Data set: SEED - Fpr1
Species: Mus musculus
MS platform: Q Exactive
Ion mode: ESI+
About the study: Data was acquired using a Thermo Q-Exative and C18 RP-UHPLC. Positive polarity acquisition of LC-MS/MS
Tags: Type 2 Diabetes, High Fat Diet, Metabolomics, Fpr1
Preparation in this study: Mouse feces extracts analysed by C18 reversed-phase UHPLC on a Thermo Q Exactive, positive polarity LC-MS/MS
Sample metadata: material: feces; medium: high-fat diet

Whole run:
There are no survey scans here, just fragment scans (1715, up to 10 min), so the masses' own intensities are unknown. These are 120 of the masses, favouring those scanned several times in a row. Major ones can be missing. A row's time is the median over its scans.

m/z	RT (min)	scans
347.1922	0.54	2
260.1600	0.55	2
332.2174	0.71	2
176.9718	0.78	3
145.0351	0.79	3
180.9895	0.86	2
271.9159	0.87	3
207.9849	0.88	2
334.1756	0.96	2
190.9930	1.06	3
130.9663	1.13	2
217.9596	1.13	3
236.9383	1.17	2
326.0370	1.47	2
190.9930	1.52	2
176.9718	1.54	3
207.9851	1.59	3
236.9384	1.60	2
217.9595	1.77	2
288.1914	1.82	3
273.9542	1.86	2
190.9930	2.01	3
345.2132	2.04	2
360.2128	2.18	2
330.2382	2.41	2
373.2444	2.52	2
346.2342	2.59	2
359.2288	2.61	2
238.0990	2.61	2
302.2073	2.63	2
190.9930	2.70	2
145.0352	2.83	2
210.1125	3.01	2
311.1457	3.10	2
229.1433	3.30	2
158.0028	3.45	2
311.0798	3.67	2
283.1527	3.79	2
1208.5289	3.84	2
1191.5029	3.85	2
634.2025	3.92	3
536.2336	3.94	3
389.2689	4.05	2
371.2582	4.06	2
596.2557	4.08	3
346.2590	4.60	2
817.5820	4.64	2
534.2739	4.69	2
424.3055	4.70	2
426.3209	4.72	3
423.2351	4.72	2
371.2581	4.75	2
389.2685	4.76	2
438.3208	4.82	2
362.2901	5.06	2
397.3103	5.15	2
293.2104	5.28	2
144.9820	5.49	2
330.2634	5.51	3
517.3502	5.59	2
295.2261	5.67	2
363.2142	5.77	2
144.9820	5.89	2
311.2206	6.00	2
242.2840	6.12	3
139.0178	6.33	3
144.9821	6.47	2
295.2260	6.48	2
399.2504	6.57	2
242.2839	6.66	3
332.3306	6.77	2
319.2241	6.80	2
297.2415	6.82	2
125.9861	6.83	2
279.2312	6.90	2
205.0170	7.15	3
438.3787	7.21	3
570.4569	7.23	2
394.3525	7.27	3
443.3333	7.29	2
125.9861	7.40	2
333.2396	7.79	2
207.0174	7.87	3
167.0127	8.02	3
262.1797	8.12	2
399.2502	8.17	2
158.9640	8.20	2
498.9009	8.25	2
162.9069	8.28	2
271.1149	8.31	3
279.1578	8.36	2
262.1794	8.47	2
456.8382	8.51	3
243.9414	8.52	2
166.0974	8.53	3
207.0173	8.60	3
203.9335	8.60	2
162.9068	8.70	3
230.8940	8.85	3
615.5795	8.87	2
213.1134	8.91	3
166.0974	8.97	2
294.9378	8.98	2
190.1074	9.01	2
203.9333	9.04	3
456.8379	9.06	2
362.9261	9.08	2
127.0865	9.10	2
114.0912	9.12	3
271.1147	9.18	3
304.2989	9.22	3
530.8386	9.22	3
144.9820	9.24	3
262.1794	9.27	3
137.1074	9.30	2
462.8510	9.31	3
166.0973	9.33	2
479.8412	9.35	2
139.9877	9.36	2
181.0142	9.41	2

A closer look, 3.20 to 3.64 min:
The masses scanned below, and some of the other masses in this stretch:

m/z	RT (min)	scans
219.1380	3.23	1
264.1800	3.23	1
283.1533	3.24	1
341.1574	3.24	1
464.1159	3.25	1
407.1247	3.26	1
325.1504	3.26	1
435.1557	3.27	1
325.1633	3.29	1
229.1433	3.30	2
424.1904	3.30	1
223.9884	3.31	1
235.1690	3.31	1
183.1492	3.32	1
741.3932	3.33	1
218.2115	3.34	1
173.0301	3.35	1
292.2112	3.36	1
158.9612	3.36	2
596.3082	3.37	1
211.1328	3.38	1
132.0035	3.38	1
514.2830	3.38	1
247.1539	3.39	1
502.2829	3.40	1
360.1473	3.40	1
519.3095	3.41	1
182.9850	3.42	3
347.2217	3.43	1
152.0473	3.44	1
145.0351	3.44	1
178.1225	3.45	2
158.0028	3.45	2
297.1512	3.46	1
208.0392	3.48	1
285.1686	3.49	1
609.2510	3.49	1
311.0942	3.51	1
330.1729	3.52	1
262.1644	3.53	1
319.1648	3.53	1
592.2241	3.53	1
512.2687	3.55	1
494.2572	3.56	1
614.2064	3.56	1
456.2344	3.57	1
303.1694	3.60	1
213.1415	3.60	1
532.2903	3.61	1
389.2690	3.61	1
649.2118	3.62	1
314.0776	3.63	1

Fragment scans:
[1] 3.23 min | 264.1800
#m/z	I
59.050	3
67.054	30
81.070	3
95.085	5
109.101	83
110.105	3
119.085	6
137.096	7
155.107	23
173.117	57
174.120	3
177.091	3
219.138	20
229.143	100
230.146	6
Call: A weak lead: MG 9:1;O, C12H22O5, [M+NH4]+. Confidence 0.56.
Assigned peaks:
67.054 = C5H7+
95.085 = C7H11+
109.101 = C8H13+
119.085 = C9H11+
137.096 = C9H13O+
155.107 = C9H15O2+
173.117 = C9H17O3+
229.143 = C12H21O4+

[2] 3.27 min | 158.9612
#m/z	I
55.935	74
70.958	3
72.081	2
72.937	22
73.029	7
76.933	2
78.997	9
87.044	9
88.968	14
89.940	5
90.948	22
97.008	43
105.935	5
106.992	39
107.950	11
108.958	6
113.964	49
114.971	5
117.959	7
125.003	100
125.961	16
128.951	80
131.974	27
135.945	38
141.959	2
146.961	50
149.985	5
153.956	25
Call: Likely inorganic or metal-containing ion. Confidence 0.80.

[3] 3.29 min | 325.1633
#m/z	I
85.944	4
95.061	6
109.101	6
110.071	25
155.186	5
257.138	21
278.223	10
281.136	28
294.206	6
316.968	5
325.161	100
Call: Small ions: 110.071 C5H8N3+, 109.101 C8H13+, 95.061 C5H7N2+. Often a marker: 110.071 (histidine immonium); isomers are possible. No formula scored well. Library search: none.

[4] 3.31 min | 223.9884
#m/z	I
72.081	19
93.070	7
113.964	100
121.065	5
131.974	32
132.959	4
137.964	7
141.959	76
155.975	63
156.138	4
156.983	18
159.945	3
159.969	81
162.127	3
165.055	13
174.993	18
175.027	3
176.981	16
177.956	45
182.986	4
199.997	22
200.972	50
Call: Likely inorganic or metal-containing ion. Confidence 0.80.

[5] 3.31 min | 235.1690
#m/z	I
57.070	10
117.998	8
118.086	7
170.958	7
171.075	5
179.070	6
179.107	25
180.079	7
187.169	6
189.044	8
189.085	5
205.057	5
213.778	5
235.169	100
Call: C15H23O2+; most likely C15H22O2 as [M+H]+. No structure assigned.

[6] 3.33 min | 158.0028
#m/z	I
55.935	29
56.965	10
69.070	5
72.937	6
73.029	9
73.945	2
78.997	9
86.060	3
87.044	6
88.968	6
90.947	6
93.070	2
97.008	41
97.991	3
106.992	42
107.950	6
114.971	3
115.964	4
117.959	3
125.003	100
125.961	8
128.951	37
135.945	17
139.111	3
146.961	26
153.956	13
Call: No formula scored well. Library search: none.

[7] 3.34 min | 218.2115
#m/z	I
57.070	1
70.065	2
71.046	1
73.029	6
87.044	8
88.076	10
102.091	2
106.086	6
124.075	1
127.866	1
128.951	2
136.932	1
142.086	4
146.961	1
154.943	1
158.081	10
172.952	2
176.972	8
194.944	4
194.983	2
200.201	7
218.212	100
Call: The ion is C12H28NO2+. Confidence 0.99.
Assigned peaks:
57.070 = C4H9+
73.029 = C3H5O2+
87.044 = C4H7O2+
200.201 = C12H26NO+
218.212 = C12H28NO2+ (precursor)

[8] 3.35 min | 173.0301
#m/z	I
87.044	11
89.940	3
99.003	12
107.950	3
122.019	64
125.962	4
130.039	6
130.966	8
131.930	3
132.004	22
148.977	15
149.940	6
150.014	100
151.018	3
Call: Likely inorganic or metal-containing ion. This scan alone may not settle the call. Confidence 0.78.

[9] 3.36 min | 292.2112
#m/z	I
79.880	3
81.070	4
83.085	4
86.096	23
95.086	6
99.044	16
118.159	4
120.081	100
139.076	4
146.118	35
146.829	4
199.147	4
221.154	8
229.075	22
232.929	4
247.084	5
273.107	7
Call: The ion is C14H30NO5+. This scan alone may not settle the call. Confidence 0.94.
Assigned peaks:
95.086 = C7H11+
99.044 = C5H7O2+
139.076 = C8H11O2+
221.154 = C14H21O2+

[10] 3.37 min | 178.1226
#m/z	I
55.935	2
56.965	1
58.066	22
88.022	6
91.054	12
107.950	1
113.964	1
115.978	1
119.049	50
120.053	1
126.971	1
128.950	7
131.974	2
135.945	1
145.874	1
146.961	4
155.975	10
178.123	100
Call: The ion is C11H16NO+. Confidence 1.00.
Assigned peaks:
58.066 = C3H8N+
91.054 = C7H7+
119.049 = C8H7O+
178.123 = C11H16NO+ (precursor)
Candidates for C11H16NO [M]+, with the chance of each:
(2-formylphenyl)methyl-trimethylazanium, C[N+](C)(C)Cc1ccccc1C=O: 0.28
trimethyl(phenacyl)azanium, C[N+](C)(C)CC(=O)c1ccccc1: 0.17
(3-formylphenyl)methyl-trimethylazanium, C[N+](C)(C)Cc1cccc(C=O)c1: 0.11
(4-formylphenyl)methyl-trimethylazanium, C[N+](C)(C)Cc1ccc(C=O)cc1: 0.07
other: 0.37

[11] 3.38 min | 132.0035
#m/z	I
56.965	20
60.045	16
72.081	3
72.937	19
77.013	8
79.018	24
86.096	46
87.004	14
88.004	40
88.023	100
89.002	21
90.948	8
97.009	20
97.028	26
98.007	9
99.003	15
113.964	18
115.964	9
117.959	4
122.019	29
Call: No formula scored well. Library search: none.

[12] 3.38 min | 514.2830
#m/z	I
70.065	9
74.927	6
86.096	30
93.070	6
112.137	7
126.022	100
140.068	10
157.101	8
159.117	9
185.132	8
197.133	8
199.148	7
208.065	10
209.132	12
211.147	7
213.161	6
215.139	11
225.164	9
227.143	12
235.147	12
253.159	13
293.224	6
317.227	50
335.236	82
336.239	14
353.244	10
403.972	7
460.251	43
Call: Tentatively 7-oxo-taurodeoxycholate, CC(CCC(=O)NCCS(=O)(=O)O)C1CCC2C3C(=O)CC4CC(O)CCC4(C)C3CC(O)C12C (C26H43NO7S, [M+H]+). Confidence 0.52.
Assigned peaks:
70.065 = C4H8N+
86.096 = C5H12N+
93.070 = C7H9+
126.022 = C2H8NO3S+
157.101 = C12H13+
159.117 = C12H15+
185.132 = C14H17+
197.133 = C15H17+
199.148 = C15H19+
208.065 = C7H14NO4S+
209.132 = C16H17+
225.164 = C17H21+
227.143 = C16H19O+
253.159 = C18H21O+
317.227 = C24H29+
335.236 = C24H31O+
460.251 = C26H38NO4S+
Candidates for C26H43NO7S [M+H]+, with the chance of each:
7-oxo-taurodeoxycholate, CC(CCC(=O)NCCS(=O)(=O)O)C1CCC2C3C(=O)CC4CC(O)CCC4(C)C3CC(O)C12C: 0.52
other: 0.48

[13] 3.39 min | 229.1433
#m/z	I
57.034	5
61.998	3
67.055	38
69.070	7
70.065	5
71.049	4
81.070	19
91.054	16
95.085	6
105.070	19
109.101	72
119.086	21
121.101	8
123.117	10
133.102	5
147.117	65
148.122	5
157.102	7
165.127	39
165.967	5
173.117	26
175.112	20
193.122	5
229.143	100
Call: Elutes with scan 1, and together they fit one molecule, C12H22O5, as [M+NH4]+ there and [M+H-H2O]+ here. That would make the ion C12H21O4+.
Assigned peaks:
57.034 = C3H5O+
67.055 = C5H7+
69.070 = C5H9+
71.049 = C4H7O+
81.070 = C6H9+
91.054 = C7H7+
95.085 = C7H11+
105.070 = C8H9+
109.101 = C8H13+
119.086 = C9H11+
121.101 = C9H13+
123.117 = C9H15+
133.102 = C10H13+
147.117 = C11H15+
157.102 = C12H13+
165.127 = C11H17O+
173.117 = C9H17O3+
175.112 = C12H15O+
193.122 = C12H17O2+
229.143 = C12H21O4+ (precursor)

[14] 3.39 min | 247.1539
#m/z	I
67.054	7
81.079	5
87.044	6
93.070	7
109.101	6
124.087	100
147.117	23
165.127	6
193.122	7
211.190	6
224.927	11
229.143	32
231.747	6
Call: The ion is C12H23O5+. This scan alone may not settle the call.

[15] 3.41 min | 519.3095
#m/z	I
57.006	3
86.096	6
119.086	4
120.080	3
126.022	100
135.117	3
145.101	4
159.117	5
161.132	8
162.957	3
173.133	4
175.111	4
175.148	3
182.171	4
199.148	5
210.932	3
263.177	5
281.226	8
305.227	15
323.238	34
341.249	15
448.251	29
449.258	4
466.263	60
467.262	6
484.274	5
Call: C25H47N2O7S+; most likely C25H43NO7S as [M+NH4]+. No structure assigned. Confidence 0.73.
Assigned peaks:
86.096 = C5H12N+
126.022 = C2H8NO3S+
145.101 = C11H13+
159.117 = C12H15+
161.132 = C12H17+
175.111 = C12H15O+
199.148 = C15H19+
281.226 = C21H29+
341.249 = C23H33O2+
448.251 = C25H38NO4S+
466.263 = C25H40NO5S+
484.274 = C25H42NO6S+
Candidates for C25H43NO7S [M+NH4]+, with the chance of each:
CC(CC(=O)NCCS(=O)(=O)O)C1CCC2C3C(O)C(O)C4CC(O)CCC4(C)C3CCC12C (in silico): 0.10
CC(CC(=O)NCCS(=O)(=O)O)C1CCC2C3C(O)CC4CC(O)CCC4(C)C3CC(O)C12C: 0.08
other: 0.82

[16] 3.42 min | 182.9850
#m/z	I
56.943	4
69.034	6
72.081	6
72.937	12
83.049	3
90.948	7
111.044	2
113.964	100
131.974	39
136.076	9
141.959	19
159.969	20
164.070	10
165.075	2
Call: Likely inorganic or metal-containing ion. Confidence 0.80.

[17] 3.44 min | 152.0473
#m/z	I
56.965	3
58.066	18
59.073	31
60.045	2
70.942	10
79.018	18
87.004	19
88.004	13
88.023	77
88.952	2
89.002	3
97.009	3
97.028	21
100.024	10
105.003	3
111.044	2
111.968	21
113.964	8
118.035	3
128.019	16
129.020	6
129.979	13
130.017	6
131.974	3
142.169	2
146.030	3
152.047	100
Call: Tentative composition C6H11KNO+. This ion alone may not settle the call.

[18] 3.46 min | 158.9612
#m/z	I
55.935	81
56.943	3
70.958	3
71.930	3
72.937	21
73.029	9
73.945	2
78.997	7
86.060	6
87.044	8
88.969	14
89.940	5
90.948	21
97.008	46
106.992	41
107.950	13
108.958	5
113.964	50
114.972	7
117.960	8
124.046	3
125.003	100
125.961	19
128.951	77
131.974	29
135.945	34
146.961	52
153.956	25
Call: Likely inorganic or metal-containing ion. Confidence 0.80.

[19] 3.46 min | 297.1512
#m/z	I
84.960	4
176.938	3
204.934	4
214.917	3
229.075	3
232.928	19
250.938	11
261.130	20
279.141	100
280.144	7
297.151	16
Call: Losses from the precursor: H2O to 279.141, 2 H2O to 261.130. Tentative formulas, best first: C16H25O3S+ 0.62. If right, neutral C16H24O3S, [M+H]+. Assuming C16H25O3S+: assigned ions: 279.141 C16H23O2S+, 261.130 C16H21OS+. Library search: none.

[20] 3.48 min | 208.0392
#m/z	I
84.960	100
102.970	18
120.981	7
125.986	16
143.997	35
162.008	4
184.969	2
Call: Probably not a sample metabolite as such: calcium adduct ion, CaC7H10N3O2+. Confidence 0.80.

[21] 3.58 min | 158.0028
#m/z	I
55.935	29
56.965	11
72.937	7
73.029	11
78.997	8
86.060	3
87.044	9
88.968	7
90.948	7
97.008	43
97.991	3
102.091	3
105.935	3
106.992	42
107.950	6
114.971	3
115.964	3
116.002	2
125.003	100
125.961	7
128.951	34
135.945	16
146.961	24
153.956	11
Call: No formula scored well. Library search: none.

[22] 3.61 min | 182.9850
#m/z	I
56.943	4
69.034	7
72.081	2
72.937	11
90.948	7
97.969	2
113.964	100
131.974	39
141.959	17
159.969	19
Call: Likely inorganic or metal-containing ion. Confidence 0.80.

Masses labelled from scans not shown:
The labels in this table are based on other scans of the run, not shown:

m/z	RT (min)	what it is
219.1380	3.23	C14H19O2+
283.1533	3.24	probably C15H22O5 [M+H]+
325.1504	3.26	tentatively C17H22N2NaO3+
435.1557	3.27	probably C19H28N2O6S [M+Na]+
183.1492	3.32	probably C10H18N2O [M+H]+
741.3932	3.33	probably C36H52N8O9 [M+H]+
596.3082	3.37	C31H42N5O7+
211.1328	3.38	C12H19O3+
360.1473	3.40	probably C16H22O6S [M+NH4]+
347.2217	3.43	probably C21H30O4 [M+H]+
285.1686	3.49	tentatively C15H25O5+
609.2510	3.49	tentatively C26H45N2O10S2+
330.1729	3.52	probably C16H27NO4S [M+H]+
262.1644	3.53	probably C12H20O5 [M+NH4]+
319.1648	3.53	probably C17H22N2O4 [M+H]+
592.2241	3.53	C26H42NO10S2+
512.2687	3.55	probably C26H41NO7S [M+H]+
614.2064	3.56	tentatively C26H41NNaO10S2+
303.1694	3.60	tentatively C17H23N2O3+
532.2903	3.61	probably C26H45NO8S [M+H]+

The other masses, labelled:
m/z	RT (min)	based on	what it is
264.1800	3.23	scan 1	tentatively MG 9:1;O, C12H22O5 [M+NH4]+
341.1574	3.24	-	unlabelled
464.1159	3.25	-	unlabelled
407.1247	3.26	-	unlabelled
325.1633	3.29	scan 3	unlabelled
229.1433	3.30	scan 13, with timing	probably [M+H-H2O]+ of the molecule that gives 264.1800 (tentatively MG 9:1;O)
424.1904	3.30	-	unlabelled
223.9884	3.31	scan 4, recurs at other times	probably an inorganic or metal-containing ion (perhaps background, or a peak's tail)
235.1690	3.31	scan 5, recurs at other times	probably C15H22O2 [M+H]+ (perhaps background, or a peak's tail)
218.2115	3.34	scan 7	C12H28NO2+
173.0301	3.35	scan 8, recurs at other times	probably an inorganic or metal-containing ion (perhaps background, or a peak's tail)
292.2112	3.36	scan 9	probably C14H30NO5+
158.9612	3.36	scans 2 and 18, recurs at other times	probably an inorganic or metal-containing ion (perhaps background, or a peak's tail)
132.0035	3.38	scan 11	unlabelled
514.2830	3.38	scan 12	tentatively 7-oxo-taurodeoxycholate, C26H43NO7S [M+H]+
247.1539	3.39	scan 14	probably C12H23O5+
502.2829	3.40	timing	probably [M+H]+ of the molecule that gives 519.3095 (C25H43NO7S)
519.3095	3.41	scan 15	probably C25H43NO7S [M+NH4]+
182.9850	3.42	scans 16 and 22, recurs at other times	probably an inorganic or metal-containing ion (perhaps background, or a peak's tail)
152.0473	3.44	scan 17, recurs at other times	tentatively C6H11KNO+ (perhaps background, or a peak's tail)
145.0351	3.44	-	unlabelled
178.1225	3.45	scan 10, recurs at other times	C11H16NO+ (perhaps background, or a peak's tail)
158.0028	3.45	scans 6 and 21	unlabelled
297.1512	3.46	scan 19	unlabelled
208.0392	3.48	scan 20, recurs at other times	probably a calcium adduct ion (perhaps background, or a peak's tail)
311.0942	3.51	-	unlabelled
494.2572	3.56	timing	probably [M+H-H2O]+ of the molecule that gives 512.2687 (C26H41NO7S)
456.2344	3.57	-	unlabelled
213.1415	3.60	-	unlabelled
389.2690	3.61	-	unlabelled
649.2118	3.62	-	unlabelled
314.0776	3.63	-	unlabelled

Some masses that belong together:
- At 3.23 min, 2 masses probably come from one molecule, tentatively MG 9:1;O (C12H22O5): 264.1800 [M+NH4]+ and 229.1433 [M+H-H2O]+.
- At 3.41 min, 2 masses probably come from one molecule, C25H43NO7S: 519.3095 [M+NH4]+ and 502.2829 [M+H]+.
- At 3.55 min, 2 masses probably come from one molecule, C26H41NO7S: 512.2687 [M+H]+ and 494.2572 [M+H-H2O]+.